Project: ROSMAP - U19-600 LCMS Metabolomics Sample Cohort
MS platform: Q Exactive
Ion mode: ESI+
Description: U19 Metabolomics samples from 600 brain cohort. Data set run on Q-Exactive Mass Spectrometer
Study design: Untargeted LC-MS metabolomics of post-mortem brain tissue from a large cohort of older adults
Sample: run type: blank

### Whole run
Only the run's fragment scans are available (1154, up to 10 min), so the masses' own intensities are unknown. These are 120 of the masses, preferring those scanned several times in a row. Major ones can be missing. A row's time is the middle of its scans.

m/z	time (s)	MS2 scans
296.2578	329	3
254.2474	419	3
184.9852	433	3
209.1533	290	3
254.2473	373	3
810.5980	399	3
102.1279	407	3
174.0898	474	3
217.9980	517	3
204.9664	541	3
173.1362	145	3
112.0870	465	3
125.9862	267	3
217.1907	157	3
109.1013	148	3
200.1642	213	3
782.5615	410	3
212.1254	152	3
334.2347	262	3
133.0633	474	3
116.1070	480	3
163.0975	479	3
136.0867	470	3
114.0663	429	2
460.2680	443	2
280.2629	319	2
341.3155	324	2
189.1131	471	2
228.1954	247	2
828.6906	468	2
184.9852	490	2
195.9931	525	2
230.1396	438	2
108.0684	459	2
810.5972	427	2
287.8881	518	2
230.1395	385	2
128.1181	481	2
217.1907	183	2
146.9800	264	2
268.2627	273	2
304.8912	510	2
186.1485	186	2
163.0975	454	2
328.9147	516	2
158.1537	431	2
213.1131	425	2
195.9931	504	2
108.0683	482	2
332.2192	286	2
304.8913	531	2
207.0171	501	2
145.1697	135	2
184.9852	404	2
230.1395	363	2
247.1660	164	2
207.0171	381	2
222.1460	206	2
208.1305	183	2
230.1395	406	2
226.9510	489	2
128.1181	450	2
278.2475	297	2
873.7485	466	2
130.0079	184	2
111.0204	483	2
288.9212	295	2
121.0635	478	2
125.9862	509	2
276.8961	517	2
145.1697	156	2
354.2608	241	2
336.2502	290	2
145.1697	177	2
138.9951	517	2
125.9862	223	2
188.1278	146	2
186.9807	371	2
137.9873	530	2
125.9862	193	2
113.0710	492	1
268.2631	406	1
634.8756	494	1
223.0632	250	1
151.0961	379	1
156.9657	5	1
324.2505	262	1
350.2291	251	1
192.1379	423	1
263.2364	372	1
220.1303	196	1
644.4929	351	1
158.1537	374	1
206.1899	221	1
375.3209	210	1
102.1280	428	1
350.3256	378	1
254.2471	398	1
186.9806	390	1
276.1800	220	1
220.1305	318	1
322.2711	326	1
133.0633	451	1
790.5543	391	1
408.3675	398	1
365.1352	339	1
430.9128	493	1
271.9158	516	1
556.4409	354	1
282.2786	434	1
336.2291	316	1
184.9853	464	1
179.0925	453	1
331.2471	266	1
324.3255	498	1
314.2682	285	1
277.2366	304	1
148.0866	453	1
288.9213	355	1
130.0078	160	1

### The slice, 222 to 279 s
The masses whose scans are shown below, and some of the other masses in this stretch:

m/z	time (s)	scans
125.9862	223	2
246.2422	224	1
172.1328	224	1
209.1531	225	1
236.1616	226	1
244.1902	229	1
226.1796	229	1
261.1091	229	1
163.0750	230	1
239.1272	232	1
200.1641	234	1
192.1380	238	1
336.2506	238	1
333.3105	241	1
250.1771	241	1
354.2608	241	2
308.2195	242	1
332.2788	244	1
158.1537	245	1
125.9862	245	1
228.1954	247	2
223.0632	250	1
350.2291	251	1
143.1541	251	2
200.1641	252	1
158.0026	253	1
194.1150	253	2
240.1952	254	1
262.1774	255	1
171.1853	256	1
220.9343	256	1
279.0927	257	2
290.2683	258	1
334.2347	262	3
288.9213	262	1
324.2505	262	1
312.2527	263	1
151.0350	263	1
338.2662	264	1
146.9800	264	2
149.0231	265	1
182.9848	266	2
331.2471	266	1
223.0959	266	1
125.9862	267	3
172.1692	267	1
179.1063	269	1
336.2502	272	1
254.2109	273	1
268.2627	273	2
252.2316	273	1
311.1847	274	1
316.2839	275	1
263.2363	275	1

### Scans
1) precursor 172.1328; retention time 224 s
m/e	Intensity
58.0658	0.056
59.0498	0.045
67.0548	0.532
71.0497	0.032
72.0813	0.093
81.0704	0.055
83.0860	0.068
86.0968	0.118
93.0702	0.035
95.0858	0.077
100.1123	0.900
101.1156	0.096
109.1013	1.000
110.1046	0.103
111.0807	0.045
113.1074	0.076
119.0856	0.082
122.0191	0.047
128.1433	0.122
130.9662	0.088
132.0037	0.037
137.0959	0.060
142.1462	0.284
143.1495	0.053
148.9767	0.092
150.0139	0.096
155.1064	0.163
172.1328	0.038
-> Composition C9H18NO2+; not identified further. Estimated probability 1.00.
Annotated peaks:
m/z 172.1328 C9H18NO2+ precursor
m/z 155.1064 C9H15O2+ loss of NH3
m/z 137.0959 C9H13O+ loss of H2O + NH3
m/z 119.0856 C9H11+ loss of 2 H2O + NH3
m/z 111.0807 C7H11O+ loss of C2H7NO
m/z 109.1013 C8H13+ loss of CH5NO2
m/z 95.0858 C7H11+ loss of C2H7NO2
m/z 83.0860 C6H11+ loss of C3H7NO2
m/z 81.0704 C6H9+ loss of C3H9NO2
m/z 67.0548 C5H7+ loss of C4H11NO2
m/z 59.0498 C3H7O+ loss of C6H11NO

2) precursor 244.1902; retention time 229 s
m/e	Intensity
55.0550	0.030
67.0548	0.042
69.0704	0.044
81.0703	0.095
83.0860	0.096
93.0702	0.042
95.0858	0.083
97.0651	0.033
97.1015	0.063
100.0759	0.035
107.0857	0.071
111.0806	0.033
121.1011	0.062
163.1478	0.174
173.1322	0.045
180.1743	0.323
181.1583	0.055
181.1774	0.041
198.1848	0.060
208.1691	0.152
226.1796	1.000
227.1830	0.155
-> C13H26NO3+; most likely C13H25NO3 as [M+H]+. No structure assigned. Estimated probability 0.98. Likely class: Fatty Acyls.
Annotated peaks:
m/z 226.1796 C13H24NO2+ loss of H2O
m/z 208.1691 C13H22NO+ loss of 2 H2O
m/z 198.1848 C12H24NO+ loss of CH2O2
m/z 181.1583 C12H21O+ loss of CH5NO2
m/z 180.1743 C12H22N+ loss of CH2O2 + H2O
m/z 173.1322 C13H17+
m/z 163.1478 C12H19+
m/z 121.1011 C9H13+
m/z 107.0857 C8H11+
m/z 97.1015 C7H13+ loss of C6H13NO3
m/z 95.0858 C7H11+ loss of C6H15NO3
m/z 93.0702 C7H9+
m/z 83.0860 C6H11+ loss of C7H15NO3
m/z 81.0703 C6H9+ loss of C7H17NO3
m/z 69.0704 C5H9+ loss of C8H17NO3
m/z 67.0548 C5H7+ loss of C8H19NO3
Possible structures for C13H25NO3 [M+H]+ (probability):
0.21 13-amino-13-oxotridecanoic acid, NC(=O)CCCCCCCCCCCC(=O)O (in silico)
0.79 none of these

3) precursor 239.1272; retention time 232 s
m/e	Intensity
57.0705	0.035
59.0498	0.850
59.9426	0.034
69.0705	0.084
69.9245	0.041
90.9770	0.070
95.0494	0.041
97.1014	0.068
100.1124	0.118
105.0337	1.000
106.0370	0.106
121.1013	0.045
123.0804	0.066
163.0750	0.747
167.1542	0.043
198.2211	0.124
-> C13H19O4+; most likely C13H18O4 as [M+H]+. No structure assigned. Estimated probability 0.97. Likely class: Benzene and substituted derivatives.
Annotated peaks:
m/z 163.0750 C10H11O2+ loss of C3H8O2
m/z 123.0804 C8H11O+ loss of C5H8O3
m/z 121.1013 C9H13+ loss of C4H6O4
m/z 105.0337 C7H5O+ loss of C6H14O3
m/z 97.1014 C7H13+ loss of C6H6O4
m/z 95.0494 C6H7O+ loss of C7H12O3
m/z 69.0705 C5H9+ loss of C8H10O4
m/z 59.0498 C3H7O+ loss of C10H12O3
Possible structures for C13H18O4 [M+H]+ (probability):
0.05 1-(1-hydroxypropan-2-yloxy)propan-2-yl benzoate, CC(CO)OCC(C)OC(=O)c1ccccc1
0.04 3-(3-hydroxypropoxy)propyl benzoate, O=C(OCCCOCCCO)c1ccccc1
0.03 1-(2-hydroxypropoxy)propan-2-yl benzoate, CC(O)COCC(C)OC(=O)c1ccccc1
0.88 none of these

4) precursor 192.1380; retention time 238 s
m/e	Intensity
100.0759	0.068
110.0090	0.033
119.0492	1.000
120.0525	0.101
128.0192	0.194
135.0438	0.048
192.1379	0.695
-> Composition C12H18NO+; not identified further. Estimated probability 1.00.
Annotated peaks:
m/z 192.1379 C12H18NO+ precursor
m/z 119.0492 C8H7O+ loss of C4H11N
m/z 100.0759 C5H10NO+ loss of C7H8

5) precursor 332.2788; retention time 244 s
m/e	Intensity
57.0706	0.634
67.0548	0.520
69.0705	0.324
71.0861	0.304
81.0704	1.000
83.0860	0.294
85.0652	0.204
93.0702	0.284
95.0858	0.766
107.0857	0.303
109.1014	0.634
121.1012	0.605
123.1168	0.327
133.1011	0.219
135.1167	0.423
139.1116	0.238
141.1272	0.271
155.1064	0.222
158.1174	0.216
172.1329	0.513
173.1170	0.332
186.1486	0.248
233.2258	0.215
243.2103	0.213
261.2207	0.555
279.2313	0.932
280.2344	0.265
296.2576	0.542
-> Composition C18H38NO4+; not identified further. Estimated probability 1.00.
Annotated peaks:
m/z 279.2313 C18H31O2+ loss of 2 H2O + NH3
m/z 261.2207 C18H29O+
m/z 243.2103 C18H27+
m/z 233.2258 C17H29+
m/z 186.1486 C10H20NO2+ loss of C8H18O2
m/z 173.1170 C9H17O3+ loss of C9H21NO
m/z 172.1329 C9H18NO2+ loss of C9H20O2
m/z 158.1174 C8H16NO2+ loss of C10H22O2
m/z 155.1064 C9H15O2+
m/z 141.1272 C9H17O+ loss of C9H21NO3
m/z 139.1116 C9H15O+
m/z 135.1167 C10H15+
m/z 133.1011 C10H13+
m/z 123.1168 C9H15+
m/z 121.1012 C9H13+
m/z 109.1014 C8H13+
m/z 107.0857 C8H11+
m/z 95.0858 C7H11+
m/z 93.0702 C7H9+
m/z 85.0652 C5H9O+
m/z 83.0860 C6H11+
m/z 81.0704 C6H9+
m/z 71.0861 C5H11+
m/z 69.0705 C5H9+
m/z 67.0548 C5H7+
m/z 57.0706 C4H9+

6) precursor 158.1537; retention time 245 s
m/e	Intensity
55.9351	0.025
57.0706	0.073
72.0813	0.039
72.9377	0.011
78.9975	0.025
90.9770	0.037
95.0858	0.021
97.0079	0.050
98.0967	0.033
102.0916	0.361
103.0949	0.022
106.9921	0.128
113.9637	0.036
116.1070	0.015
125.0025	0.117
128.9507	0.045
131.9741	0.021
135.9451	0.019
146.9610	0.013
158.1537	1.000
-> Composition C9H20NO+; not identified further. Estimated probability 1.00.
Annotated peaks:
m/z 158.1537 C9H20NO+ precursor
m/z 116.1070 C6H14NO+ loss of C3H6
m/z 102.0916 C5H12NO+ loss of C4H8
m/z 98.0967 C6H12N+ loss of C3H8O
m/z 95.0858 C7H11+
m/z 72.0813 C4H10N+ loss of C5H10O
m/z 57.0706 C4H9+ loss of C5H11NO

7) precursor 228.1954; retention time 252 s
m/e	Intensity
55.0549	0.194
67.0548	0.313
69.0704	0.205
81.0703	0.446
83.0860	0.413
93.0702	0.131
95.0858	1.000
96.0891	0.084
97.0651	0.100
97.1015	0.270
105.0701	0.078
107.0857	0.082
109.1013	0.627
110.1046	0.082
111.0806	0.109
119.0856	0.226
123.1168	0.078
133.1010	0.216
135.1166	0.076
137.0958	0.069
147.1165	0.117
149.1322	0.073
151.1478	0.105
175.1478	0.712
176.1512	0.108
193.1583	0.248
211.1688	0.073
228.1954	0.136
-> Composition C13H26NO2+; not identified further. Estimated probability 1.00.
Annotated peaks:
m/z 228.1954 C13H26NO2+ precursor
m/z 211.1688 C13H23O2+ loss of NH3
m/z 193.1583 C13H21O+ loss of H2O + NH3
m/z 175.1478 C13H19+ loss of 2 H2O + NH3
m/z 151.1478 C11H19+ loss of C2H7NO2
m/z 149.1322 C11H17+
m/z 147.1165 C11H15+
m/z 135.1166 C10H15+
m/z 133.1010 C10H13+
m/z 123.1168 C9H15+ loss of C4H11NO2
m/z 119.0856 C9H11+
m/z 111.0806 C7H11O+ loss of C6H15NO
m/z 109.1013 C8H13+ loss of C5H13NO2
m/z 107.0857 C8H11+
m/z 105.0701 C8H9+
m/z 97.1015 C7H13+ loss of C6H13NO2
m/z 97.0651 C6H9O+ loss of C7H17NO
m/z 95.0858 C7H11+ loss of C6H15NO2
m/z 93.0702 C7H9+
m/z 83.0860 C6H11+ loss of C7H15NO2
m/z 81.0703 C6H9+ loss of C7H17NO2
m/z 69.0704 C5H9+ loss of C8H17NO2
m/z 67.0548 C5H7+ loss of C8H19NO2
m/z 55.0549 C4H7+ loss of C9H19NO2

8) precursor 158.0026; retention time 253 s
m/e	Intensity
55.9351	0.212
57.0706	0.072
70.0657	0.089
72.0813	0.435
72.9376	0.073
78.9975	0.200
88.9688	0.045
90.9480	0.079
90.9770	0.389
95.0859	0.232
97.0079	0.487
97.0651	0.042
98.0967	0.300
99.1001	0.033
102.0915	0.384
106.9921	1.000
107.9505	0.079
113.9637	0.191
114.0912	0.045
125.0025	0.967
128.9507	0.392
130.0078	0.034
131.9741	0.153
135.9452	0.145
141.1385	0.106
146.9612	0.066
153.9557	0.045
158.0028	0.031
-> No confident formula. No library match.

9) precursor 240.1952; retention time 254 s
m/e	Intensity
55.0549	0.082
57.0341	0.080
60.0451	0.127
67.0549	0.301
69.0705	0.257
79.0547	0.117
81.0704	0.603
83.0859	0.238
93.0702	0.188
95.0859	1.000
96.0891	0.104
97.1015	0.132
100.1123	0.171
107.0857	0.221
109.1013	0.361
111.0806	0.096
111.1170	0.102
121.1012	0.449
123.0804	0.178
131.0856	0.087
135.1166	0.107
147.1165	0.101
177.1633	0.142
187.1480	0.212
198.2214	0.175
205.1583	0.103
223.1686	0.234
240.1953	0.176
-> Composition C14H26NO2+; not identified further. Estimated probability 0.99.
Annotated peaks:
m/z 240.1953 C14H26NO2+ precursor
m/z 223.1686 C14H23O2+ loss of NH3
m/z 205.1583 C14H21O+ loss of H2O + NH3
m/z 187.1480 C14H19+ loss of 2 H2O + NH3
m/z 177.1633 C13H21+ loss of CH5NO2
m/z 147.1165 C11H15+
m/z 135.1166 C10H15+ loss of C4H11NO2
m/z 131.0856 C10H11+
m/z 123.0804 C8H11O+ loss of C6H15NO
m/z 121.1012 C9H13+ loss of C5H13NO2
m/z 111.1170 C8H15+ loss of C6H11NO2
m/z 111.0806 C7H11O+ loss of C7H15NO
m/z 109.1013 C8H13+ loss of C6H13NO2
m/z 107.0857 C8H11+ loss of C6H15NO2
m/z 97.1015 C7H13+ loss of C7H13NO2
m/z 95.0859 C7H11+ loss of C7H15NO2
m/z 93.0702 C7H9+ loss of C7H17NO2
m/z 83.0859 C6H11+ loss of C8H15NO2
m/z 81.0704 C6H9+ loss of C8H17NO2
m/z 79.0547 C6H7+ loss of C8H19NO2
m/z 69.0705 C5H9+ loss of C9H17NO2
m/z 67.0549 C5H7+ loss of C9H19NO2
m/z 57.0341 C3H5O+ loss of C11H21NO
m/z 55.0549 C4H7+ loss of C10H19NO2

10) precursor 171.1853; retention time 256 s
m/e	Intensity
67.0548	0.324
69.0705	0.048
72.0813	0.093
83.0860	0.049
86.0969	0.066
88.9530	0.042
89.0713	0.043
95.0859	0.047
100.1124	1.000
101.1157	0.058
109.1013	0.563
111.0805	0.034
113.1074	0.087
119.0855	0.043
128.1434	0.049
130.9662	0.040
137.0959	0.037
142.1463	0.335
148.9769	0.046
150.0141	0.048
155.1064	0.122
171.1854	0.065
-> C10H23N2+; most likely C10H22N2 as [M+H]+. No structure assigned. Estimated probability 0.85.
Annotated peaks:
m/z 171.1854 C10H23N2+ precursor
m/z 128.1434 C8H18N+ loss of C2H5N
m/z 113.1074 C6H13N2+ loss of C4H10
m/z 100.1124 C6H14N+ loss of C4H9N
m/z 86.0969 C5H12N+ loss of C5H11N
m/z 83.0860 C6H11+ loss of C4H12N2
m/z 72.0813 C4H10N+ loss of C6H13N
m/z 69.0705 C5H9+ loss of C5H14N2
m/z 67.0548 C5H7+

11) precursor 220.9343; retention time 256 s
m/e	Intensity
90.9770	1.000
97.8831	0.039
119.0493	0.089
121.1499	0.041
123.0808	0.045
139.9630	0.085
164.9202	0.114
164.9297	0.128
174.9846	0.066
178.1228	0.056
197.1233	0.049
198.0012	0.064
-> Likely inorganic or metal-containing ion. Estimated probability 0.80.

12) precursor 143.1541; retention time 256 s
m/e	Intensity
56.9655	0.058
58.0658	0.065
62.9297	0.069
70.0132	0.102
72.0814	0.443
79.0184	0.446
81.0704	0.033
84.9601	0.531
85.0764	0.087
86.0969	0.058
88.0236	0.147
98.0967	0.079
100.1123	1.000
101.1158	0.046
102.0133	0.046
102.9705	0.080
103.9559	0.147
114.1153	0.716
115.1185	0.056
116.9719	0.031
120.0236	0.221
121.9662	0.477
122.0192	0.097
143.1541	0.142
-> C8H19N2+; most likely C8H18N2 as [M+H]+. No structure assigned. Estimated probability 0.73.
Annotated peaks:
m/z 143.1541 C8H19N2+ precursor
m/z 100.1123 C6H14N+ loss of C2H5N
m/z 98.0967 C6H12N+ loss of C2H7N
m/z 86.0969 C5H12N+ loss of C3H7N
m/z 85.0764 C4H9N2+ loss of C4H10
m/z 72.0814 C4H10N+ loss of C4H9N
m/z 58.0658 C3H8N+ loss of C5H11N

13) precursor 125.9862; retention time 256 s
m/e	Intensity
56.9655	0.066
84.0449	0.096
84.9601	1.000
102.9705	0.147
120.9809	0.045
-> Reads as calcium adduct ion (CaC3H4NO2+). Estimated probability 0.65.

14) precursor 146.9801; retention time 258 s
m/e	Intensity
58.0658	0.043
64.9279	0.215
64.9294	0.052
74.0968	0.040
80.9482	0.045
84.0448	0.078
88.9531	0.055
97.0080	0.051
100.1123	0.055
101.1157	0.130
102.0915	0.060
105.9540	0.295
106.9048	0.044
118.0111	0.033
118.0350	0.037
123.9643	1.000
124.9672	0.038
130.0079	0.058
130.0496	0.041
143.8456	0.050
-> Likely inorganic or metal-containing ion. Estimated probability 0.80.

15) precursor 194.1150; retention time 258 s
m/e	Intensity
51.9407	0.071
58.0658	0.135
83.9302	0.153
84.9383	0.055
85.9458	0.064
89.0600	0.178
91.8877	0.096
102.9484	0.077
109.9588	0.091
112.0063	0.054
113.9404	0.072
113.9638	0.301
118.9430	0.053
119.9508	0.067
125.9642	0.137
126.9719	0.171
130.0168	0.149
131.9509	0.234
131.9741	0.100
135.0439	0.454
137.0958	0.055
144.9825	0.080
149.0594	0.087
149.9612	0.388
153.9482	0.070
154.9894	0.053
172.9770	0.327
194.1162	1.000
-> Likely inorganic or metal-containing ion. A better scan would help confirm this. Estimated probability 0.78.

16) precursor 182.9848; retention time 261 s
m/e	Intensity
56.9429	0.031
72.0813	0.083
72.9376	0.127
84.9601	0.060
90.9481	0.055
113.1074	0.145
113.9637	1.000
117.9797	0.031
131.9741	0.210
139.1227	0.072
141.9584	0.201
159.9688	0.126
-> Likely inorganic or metal-containing ion. Estimated probability 0.80.

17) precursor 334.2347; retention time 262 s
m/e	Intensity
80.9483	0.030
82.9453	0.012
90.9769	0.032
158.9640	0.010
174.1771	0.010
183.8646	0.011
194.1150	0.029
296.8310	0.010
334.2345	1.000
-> Best ion formula, uncertain: C18H33NNaO3+. A better scan would help confirm this.

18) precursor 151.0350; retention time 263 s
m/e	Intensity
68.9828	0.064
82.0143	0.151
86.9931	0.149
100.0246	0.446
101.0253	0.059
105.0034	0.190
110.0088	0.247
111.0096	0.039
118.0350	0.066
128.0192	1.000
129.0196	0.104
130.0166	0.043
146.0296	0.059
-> Reads as magnesium adduct ion (MgC5H7N2O2+). Estimated probability 0.79.

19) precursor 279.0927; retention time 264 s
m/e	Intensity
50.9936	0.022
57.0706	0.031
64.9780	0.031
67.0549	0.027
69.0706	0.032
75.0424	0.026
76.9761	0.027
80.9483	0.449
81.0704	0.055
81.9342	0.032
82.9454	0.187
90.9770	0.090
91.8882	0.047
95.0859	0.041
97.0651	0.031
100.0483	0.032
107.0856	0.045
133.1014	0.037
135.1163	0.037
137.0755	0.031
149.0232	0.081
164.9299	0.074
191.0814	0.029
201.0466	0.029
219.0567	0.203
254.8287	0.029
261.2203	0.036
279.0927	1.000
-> Best ion formula, uncertain: C18H16OP+.

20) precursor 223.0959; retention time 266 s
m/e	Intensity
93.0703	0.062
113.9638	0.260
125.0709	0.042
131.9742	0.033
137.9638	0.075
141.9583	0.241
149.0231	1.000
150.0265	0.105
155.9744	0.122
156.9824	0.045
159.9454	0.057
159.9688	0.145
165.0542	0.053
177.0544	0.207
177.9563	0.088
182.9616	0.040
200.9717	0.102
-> C12H14O4, seen as [M+H]+; assigned to Diethyl phthalate, CCOC(=O)c1ccccc1C(=O)OCC. Estimated probability 0.94.
Annotated peaks:
m/z 177.0544 C10H9O3+ loss of C2H6O
m/z 165.0542 C9H9O3+ loss of C3H6O
m/z 149.0231 C8H5O3+ loss of C4H10O
m/z 93.0703 C7H9+ loss of C5H6O4
Possible structures for C12H14O4 [M+H]+ (probability):
0.94 Diethyl phthalate, CCOC(=O)c1ccccc1C(=O)OCC
0.06 none of these

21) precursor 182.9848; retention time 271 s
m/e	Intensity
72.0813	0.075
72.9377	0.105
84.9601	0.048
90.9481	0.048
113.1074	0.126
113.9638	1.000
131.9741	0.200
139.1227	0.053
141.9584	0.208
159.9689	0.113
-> Likely inorganic or metal-containing ion. Estimated probability 0.80.

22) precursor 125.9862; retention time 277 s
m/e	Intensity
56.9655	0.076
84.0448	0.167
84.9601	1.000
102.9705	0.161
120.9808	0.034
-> Reads as calcium adduct ion (CaC3H4NO2+). Estimated probability 0.65.

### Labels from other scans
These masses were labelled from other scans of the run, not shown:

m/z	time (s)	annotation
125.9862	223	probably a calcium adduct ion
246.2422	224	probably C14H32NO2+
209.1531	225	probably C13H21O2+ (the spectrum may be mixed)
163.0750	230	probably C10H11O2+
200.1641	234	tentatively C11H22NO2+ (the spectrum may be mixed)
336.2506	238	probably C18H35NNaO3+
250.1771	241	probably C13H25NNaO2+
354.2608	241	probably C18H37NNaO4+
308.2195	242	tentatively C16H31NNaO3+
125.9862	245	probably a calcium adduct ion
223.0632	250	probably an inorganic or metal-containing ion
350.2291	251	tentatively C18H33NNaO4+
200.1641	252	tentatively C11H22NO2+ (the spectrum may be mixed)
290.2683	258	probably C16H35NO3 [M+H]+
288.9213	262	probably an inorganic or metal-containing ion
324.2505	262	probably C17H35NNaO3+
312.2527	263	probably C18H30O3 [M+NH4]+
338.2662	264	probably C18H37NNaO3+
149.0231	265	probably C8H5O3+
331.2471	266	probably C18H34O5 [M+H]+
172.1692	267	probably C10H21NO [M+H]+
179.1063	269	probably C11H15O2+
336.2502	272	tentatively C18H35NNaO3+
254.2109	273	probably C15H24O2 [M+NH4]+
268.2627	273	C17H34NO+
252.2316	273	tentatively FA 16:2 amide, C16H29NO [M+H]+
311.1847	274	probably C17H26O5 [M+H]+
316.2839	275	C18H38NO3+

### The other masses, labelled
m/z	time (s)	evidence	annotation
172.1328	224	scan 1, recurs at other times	C9H18NO2+ (perhaps background, or a peak's tail)
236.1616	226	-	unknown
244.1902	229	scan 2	probably C13H25NO3 [M+H]+
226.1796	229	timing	probably [M+H-H2O]+ of the molecule that gives 244.1902 (C13H25NO3)
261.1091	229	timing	probably [M+Na]+ of the molecule that gives 239.1272 (C13H18O4)
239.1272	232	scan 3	probably C13H18O4 [M+H]+
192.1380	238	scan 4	C12H18NO+
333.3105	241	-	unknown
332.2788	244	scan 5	C18H38NO4+
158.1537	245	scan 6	C9H20NO+
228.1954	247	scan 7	C13H26NO2+
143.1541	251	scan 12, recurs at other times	probably C8H18N2 [M+H]+ (perhaps background, or a peak's tail)
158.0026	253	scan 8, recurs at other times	unknown (perhaps background, or a peak's tail)
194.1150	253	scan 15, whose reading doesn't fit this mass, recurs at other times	unknown (perhaps background, or a peak's tail)
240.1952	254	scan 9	C14H26NO2+
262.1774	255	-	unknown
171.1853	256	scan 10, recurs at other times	probably C10H22N2 [M+H]+ (perhaps background, or a peak's tail)
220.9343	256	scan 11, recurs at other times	probably an inorganic or metal-containing ion (perhaps background, or a peak's tail)
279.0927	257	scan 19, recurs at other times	tentatively C18H16OP+ (perhaps background, or a peak's tail)
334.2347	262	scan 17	tentatively C18H33NNaO3+
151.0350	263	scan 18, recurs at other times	probably a magnesium adduct ion (perhaps background, or a peak's tail)
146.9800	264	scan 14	probably an inorganic or metal-containing ion
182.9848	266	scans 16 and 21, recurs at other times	probably an inorganic or metal-containing ion (perhaps background, or a peak's tail)
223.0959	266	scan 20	Diethyl phthalate, C12H14O4 [M+H]+, usually a lab contaminant
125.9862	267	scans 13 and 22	probably a calcium adduct ion
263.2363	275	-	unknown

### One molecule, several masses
- At 229 s, 2 masses probably come from one molecule, C13H25NO3: 244.1902 [M+H]+ and 226.1796 [M+H-H2O]+.
- At 232 s, 2 masses probably come from one molecule, C13H18O4: 239.1272 [M+H]+ and 261.1091 [M+Na]+.